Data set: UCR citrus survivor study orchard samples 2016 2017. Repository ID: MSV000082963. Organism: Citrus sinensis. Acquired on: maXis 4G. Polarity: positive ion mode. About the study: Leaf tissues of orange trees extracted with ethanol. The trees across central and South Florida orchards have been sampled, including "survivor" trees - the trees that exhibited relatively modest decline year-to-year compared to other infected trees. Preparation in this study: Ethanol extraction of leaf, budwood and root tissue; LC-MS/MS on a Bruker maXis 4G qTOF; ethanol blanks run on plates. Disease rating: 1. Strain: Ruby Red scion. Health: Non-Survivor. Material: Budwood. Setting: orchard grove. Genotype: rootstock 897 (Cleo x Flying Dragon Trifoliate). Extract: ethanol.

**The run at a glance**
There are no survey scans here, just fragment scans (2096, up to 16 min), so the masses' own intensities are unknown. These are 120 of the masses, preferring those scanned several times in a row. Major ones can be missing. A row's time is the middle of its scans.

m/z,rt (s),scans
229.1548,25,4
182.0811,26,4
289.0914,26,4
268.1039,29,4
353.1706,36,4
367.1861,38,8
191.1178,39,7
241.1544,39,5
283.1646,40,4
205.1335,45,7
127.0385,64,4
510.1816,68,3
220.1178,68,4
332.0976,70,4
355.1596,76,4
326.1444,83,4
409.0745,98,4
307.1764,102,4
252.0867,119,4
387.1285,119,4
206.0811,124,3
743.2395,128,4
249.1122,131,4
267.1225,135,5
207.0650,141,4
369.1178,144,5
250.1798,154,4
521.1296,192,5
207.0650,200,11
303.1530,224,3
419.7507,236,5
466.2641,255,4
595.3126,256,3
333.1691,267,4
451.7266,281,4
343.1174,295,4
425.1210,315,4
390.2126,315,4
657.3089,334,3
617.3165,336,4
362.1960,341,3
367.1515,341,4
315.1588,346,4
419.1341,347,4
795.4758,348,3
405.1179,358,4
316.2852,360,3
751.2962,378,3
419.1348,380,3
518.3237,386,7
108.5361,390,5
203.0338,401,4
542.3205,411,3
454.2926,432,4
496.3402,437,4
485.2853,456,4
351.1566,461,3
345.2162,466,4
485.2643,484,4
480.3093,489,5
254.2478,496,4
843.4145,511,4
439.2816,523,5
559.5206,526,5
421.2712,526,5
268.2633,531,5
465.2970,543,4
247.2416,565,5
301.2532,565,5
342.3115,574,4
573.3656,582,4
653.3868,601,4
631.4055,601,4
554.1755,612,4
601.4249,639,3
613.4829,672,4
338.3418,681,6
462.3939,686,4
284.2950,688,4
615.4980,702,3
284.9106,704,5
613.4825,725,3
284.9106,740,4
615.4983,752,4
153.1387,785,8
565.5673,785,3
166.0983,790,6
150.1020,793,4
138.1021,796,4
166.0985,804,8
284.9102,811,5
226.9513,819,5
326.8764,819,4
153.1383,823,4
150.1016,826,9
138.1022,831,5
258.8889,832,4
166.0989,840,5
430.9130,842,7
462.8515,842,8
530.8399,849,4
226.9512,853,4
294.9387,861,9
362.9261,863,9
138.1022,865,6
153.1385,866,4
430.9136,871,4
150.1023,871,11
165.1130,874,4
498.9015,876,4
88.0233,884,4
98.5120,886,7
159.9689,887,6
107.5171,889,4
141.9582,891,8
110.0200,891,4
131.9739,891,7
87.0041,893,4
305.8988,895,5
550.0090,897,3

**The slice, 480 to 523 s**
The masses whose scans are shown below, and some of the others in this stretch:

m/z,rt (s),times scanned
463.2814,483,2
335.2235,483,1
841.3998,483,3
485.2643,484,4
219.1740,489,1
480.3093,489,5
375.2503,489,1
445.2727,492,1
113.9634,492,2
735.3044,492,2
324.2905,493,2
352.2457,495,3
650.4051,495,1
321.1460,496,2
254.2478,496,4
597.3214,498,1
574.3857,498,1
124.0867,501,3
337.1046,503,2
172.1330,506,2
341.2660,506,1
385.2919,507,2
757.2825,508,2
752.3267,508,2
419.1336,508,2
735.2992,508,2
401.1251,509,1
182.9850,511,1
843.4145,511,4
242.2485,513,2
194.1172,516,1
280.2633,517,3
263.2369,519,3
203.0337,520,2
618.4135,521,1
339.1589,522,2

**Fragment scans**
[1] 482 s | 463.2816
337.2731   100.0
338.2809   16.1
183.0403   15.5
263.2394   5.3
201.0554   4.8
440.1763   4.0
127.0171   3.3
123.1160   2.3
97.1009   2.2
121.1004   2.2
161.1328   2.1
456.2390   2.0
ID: C23H44O7P+; most likely C23H43O7P as [M+H]+. No structure assigned. Estimated probability 0.94.
Chance of each structure for C23H43O7P [M+H]+:
CCCCCC=CCC=CCCCCCCCC(=O)OCC(O)COP(=O)(O)OCC: 0.50
CCCCCC=CCC=CCCCCCCCC(=O)OCC(O)COP(=O)(OC)OC (in silico): 0.04
CCCCCC=CCC=CCCCCCCCC(=O)OC(CO)COP(=O)(O)OCC (in silico): 0.03
none of these: 0.43
Assigned peaks:
201.0554 = C12H9O3+
337.2731 = C21H37O3+

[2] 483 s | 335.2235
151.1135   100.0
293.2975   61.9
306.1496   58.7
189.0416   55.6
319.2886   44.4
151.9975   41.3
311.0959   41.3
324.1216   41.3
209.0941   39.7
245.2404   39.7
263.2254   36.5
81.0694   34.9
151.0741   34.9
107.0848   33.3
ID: Fragments with one fitting formula: 81.0694 C6H9+. No confident formula. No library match.

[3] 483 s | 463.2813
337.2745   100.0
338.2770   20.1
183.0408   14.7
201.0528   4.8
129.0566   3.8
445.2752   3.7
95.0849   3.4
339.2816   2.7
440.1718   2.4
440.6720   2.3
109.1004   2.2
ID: C23H44O7P+; most likely C23H43O7P as [M+H]+. No structure assigned. Estimated probability 0.96.
Chance of each structure for C23H43O7P [M+H]+:
CCCCCC=CCC=CCCCCCCCC(=O)OCC(O)COP(=O)(O)OCC: 0.50
CCCCCC=CCC=CCCCCCCCC(=O)OCC(O)COP(=O)(OC)OC (in silico): 0.04
CCCCCC=CCC=CCCCCCCCC(=O)OC(CO)COP(=O)(O)OCC (in silico): 0.03
none of these: 0.43
Assigned peaks:
183.0408 = C5H12O5P+
201.0528 = C5H14O6P+
337.2745 = C21H37O3+

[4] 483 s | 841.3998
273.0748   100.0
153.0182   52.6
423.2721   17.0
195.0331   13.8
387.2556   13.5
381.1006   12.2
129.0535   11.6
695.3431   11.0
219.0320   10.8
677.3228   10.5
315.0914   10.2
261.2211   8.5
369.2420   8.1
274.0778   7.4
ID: Best ion formula, uncertain: C45H61O15+. Estimated probability 0.71.
Assigned peaks:
129.0535 = C6H9O3+
153.0182 = C7H5O4+
261.2211 = C18H29O+
273.0748 = C15H13O5+
315.0914 = C10H19O11+
369.2420 = C24H33O3+
695.3431 = C39H51O11+

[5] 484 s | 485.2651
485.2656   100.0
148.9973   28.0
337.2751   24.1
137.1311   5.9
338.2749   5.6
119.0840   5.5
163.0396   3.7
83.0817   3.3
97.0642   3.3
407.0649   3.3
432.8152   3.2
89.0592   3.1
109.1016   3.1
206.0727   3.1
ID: Elutes with scan 1, and the two masses fit one molecule, C23H43O7P, as [M+H]+ there and [M+Na]+ here. That would make the ion C23H43NaO7P+.

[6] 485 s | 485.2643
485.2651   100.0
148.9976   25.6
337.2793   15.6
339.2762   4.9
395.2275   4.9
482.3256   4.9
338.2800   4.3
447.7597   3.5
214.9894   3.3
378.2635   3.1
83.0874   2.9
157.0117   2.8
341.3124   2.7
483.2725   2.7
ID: Elutes with scan 1, and the two masses fit one molecule, C23H43O7P, as [M+H]+ there and [M+Na]+ here. The ion is then C23H43NaO7P+.

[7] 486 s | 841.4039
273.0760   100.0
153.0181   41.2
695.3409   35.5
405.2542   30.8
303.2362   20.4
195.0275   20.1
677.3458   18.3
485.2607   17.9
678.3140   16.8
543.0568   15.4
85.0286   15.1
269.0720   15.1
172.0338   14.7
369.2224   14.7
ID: Fragments with one fitting formula: 85.0286 C4H5O2+. No confident formula. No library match.

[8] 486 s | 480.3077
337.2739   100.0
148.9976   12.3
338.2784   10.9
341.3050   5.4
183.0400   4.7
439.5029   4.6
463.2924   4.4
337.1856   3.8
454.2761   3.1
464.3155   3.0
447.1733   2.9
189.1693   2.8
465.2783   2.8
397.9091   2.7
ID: The ion is C23H47NO7P+. Estimated probability 0.94.
Chance of each structure for C23H43O7P [M+NH4]+:
CCCCCC=CCC=CCCCCCCCC(=O)OCC(O)COP(=O)(O)OCC: 0.21
none of these: 0.79
Assigned peaks:
337.2739 = C21H37O3+
341.3050 = C21H41O3+

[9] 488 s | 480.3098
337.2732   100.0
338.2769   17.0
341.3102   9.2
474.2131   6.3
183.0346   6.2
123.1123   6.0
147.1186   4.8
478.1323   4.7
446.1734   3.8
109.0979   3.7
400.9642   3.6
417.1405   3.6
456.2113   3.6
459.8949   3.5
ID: Best ion formula, uncertain: C23H47NO7P+. A better scan would help confirm this. Estimated probability 0.83.
Assigned peaks:
337.2732 = C21H37O3+

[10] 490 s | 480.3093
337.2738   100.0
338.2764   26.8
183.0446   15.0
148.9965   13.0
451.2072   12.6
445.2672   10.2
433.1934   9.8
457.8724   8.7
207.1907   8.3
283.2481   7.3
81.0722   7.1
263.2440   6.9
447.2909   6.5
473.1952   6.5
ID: Best ion formula, uncertain: C23H47NO7P+. A better scan would help confirm this. Estimated probability 0.83.
Assigned peaks:
183.0446 = C12H7O2+
337.2738 = C21H37O3+

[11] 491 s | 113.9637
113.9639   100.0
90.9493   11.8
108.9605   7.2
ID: Reads as iron adduct ion (FeC2H4NO+). A better scan would help confirm this. Estimated probability 0.94.

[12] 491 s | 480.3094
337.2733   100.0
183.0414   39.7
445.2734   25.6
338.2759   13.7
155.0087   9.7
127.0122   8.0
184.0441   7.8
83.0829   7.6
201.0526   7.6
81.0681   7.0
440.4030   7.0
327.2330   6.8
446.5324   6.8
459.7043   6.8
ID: Best ion formula, uncertain: C23H47NO7P+. A better scan would help confirm this. Estimated probability 0.83.
Assigned peaks:
183.0414 = C5H12O5P+
201.0526 = C5H14O6P+
337.2733 = C21H37O3+

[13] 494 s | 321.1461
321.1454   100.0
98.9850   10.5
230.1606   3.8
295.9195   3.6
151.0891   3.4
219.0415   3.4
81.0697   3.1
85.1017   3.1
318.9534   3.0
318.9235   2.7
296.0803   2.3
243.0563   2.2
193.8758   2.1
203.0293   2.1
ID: Best ion formula, uncertain: C19H22NaO3+. Another ion of the same compound would help confirm this.

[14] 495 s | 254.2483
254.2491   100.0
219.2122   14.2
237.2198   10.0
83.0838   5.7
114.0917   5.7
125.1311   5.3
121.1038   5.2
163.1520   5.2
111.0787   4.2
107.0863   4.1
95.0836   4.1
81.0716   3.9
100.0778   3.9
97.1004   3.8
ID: Neutral losses: H2O + NH3 to 219.2122. Fragments with one fitting formula: 114.0917 C6H12NO+. No confident formula. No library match.

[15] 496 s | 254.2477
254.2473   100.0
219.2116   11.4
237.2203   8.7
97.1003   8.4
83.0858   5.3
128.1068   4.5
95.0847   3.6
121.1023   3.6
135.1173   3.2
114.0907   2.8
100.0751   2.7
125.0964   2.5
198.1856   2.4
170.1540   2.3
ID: The ion is C16H32NO+. Estimated probability 1.00.
Assigned peaks:
83.0858 = C6H11+
95.0847 = C7H11+
97.1003 = C7H13+
100.0751 = C5H10NO+
114.0907 = C6H12NO+
125.0964 = C8H13O+
128.1068 = C7H14NO+
135.1173 = C10H15+
170.1540 = C10H20NO+ loss of C6H12
198.1856 = C12H24NO+ loss of C4H8
237.2203 = C16H29O+ loss of NH3
254.2473 = C16H32NO+ precursor

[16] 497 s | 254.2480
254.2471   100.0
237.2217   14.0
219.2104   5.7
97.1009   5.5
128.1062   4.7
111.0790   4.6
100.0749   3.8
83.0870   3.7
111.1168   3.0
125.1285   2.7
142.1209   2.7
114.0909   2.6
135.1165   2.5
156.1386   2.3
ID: Likely the lipid FA 16:1 amide (C16H31NO, [M+H]+). Estimated probability 0.75.
Assigned peaks:
97.1009 = C7H13+
100.0749 = C5H10NO+
111.1168 = C8H15+
114.0909 = C6H12NO+
128.1062 = C7H14NO+
135.1165 = C10H15+
156.1386 = C9H18NO+ loss of C7H14
219.2104 = C16H27+ loss of H2O + NH3
237.2217 = C16H29O+ loss of NH3
254.2471 = C16H32NO+ precursor

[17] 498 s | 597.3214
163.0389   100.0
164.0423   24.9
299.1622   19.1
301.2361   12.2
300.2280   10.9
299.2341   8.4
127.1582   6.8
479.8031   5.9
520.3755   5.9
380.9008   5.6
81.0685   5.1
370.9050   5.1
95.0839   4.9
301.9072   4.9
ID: Best ion formula, uncertain: C38H45O6+. Estimated probability 0.55.
Assigned peaks:
163.0389 = C9H7O3+
301.2361 = C17H33O4+

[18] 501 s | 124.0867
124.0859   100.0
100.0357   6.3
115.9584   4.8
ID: Best ion formula, uncertain: C6H10N3+. A better scan would help confirm this.

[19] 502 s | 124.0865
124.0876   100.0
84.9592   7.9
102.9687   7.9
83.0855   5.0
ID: Best ion formula, uncertain: C6H10N3+. A better scan would help confirm this.

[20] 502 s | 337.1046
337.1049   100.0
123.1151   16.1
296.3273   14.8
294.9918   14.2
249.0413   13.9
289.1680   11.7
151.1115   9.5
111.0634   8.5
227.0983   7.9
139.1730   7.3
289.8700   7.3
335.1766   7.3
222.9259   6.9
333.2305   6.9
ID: Fragments with one fitting formula: 151.1115 C10H15O+. No confident formula. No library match.

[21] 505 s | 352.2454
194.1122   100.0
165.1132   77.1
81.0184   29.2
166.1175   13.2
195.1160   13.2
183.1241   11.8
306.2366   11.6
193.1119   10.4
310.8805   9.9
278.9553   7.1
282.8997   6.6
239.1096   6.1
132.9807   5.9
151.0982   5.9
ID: Fragments with one fitting formula: 165.1132 C8H13N4+. No confident formula. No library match.

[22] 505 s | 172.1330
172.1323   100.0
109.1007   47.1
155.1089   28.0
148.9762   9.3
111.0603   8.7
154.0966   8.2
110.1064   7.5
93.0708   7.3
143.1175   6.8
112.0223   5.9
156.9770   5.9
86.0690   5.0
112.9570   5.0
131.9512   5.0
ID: The ion is C9H18NO2+.

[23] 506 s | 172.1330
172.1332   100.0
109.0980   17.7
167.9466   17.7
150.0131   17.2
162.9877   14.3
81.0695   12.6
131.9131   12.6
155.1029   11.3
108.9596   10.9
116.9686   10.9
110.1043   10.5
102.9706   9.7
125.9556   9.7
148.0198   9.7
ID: Best ion formula, uncertain: C9H18NO2+.

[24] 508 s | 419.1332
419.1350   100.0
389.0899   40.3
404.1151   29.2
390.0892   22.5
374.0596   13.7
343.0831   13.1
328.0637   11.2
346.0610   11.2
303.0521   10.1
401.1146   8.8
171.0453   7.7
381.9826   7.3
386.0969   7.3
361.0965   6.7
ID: Best ion formula, uncertain: C21H23O9+.

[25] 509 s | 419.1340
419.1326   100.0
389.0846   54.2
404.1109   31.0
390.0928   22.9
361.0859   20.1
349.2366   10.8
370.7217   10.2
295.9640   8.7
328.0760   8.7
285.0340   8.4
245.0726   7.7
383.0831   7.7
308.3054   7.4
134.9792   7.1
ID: The ion is C21H23O9+.

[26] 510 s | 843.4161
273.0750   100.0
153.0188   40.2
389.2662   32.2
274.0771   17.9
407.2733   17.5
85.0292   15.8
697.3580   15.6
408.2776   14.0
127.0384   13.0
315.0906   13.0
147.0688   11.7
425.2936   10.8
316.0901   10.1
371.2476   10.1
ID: Neutral losses: C6H10O4 to 697.3580. Fragments with one fitting formula: 127.0384 C6H7O3+. No confident formula. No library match.

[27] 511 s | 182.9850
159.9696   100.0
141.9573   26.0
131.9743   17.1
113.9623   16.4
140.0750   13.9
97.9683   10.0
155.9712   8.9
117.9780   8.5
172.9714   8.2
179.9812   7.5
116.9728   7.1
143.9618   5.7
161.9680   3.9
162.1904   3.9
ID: Likely inorganic or metal-containing ion. Estimated probability 0.80.

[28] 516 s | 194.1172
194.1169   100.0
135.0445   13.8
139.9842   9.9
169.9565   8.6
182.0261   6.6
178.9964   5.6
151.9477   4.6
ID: Best ion formula, uncertain: C11H16NO2+.

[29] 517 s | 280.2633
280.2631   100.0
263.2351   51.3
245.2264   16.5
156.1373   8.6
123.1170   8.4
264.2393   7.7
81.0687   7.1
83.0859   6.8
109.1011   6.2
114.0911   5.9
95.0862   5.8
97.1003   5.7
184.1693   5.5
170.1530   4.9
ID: The ion is C18H34NO+. Estimated probability 0.98.
Assigned peaks:
83.0859 = C6H11+
95.0862 = C7H11+
97.1003 = C7H13+
109.1011 = C8H13+
114.0911 = C6H12NO+
123.1170 = C9H15+
156.1373 = C9H18NO+
170.1530 = C10H20NO+
184.1693 = C11H22NO+ loss of C7H12
245.2264 = C18H29+ loss of H2O + NH3
280.2631 = C18H34NO+ precursor

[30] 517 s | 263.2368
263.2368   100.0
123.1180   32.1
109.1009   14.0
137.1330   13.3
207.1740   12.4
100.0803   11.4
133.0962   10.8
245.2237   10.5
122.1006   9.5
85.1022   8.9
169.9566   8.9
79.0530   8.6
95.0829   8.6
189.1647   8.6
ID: C18H31O+; most likely C18H30O as [M+H]+. No structure assigned.

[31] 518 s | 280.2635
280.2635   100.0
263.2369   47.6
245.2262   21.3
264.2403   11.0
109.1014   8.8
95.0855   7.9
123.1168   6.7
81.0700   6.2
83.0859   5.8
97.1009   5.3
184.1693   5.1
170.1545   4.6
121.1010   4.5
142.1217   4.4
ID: Likely the lipid FA 18:2 amide (C18H33NO, [M+H]+). Estimated probability 0.85.
Assigned peaks:
81.0700 = C6H9+
83.0859 = C6H11+
95.0855 = C7H11+
97.1009 = C7H13+
109.1014 = C8H13+
121.1010 = C9H13+
123.1168 = C9H15+
142.1217 = C8H16NO+
170.1545 = C10H20NO+
184.1693 = C11H22NO+ loss of C7H12
245.2262 = C18H29+ loss of H2O + NH3
263.2369 = C18H31O+ loss of NH3
280.2635 = C18H34NO+ precursor

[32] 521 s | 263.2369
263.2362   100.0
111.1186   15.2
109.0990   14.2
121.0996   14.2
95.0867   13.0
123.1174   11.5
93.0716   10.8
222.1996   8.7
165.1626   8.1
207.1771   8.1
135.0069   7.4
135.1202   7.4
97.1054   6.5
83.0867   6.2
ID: Comes out with scan 31, and together they fit one molecule, C18H33NO, as [M+H]+ there and [M+H-NH3]+ here. So this ion is probably C18H31O+.

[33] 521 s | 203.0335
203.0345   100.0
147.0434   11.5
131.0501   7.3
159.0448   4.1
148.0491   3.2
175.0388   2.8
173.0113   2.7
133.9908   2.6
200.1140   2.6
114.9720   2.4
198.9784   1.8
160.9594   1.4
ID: [M+H]+ of C11H6O4; best candidate, uncertain: Bergaptol, O=c1ccc2c(O)c3ccoc3cc2o1.

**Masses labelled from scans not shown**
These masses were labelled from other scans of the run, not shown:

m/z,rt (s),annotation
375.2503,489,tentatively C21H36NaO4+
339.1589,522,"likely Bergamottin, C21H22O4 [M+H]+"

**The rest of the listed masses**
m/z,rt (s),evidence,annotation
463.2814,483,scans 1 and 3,probably C23H43O7P [M+H]+
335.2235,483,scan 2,unassigned
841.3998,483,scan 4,tentatively C45H61O15+
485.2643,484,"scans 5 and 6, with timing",probably [M+Na]+ of the molecule that gives 463.2814 (C23H43O7P)
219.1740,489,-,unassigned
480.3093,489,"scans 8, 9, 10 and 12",C23H47NO7P+
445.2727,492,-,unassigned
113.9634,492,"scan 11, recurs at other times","probably an iron adduct ion (perhaps background, or a peak's tail)"
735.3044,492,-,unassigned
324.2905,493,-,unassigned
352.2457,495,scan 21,unassigned
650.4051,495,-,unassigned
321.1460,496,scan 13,tentatively C19H22NaO3+
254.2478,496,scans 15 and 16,"likely FA 16:1 amide, C16H31NO [M+H]+"
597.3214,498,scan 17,tentatively C38H45O6+
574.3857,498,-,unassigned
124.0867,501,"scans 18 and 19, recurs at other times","tentatively C6H10N3+ (perhaps background, or a peak's tail)"
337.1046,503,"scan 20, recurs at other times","unassigned (perhaps background, or a peak's tail)"
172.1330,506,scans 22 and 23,probably C9H18NO2+
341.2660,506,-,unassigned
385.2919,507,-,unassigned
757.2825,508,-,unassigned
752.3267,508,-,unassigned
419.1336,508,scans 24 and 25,tentatively C21H23O9+
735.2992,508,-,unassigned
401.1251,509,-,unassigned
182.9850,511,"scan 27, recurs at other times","probably an inorganic or metal-containing ion (perhaps background, or a peak's tail)"
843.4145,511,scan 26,unassigned
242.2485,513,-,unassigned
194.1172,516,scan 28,tentatively C11H16NO2+
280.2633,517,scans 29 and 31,"likely FA 18:2 amide, C18H33NO [M+H]+"
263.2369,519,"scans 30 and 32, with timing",probably [M+H-NH3]+ of the molecule that gives 280.2633 (likely FA 18:2 amide)
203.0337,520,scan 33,"tentatively Bergaptol, C11H6O4 [M+H]+"
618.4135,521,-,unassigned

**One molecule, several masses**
- At 483 s, 2 masses probably come from one molecule, C23H43O7P: 463.2814 [M+H]+ and 485.2643 [M+Na]+.
- At 517 s, 2 masses probably come from one molecule, likely FA 18:2 amide (C18H33NO): 280.2633 [M+H]+ and 263.2369 [M+H-NH3]+.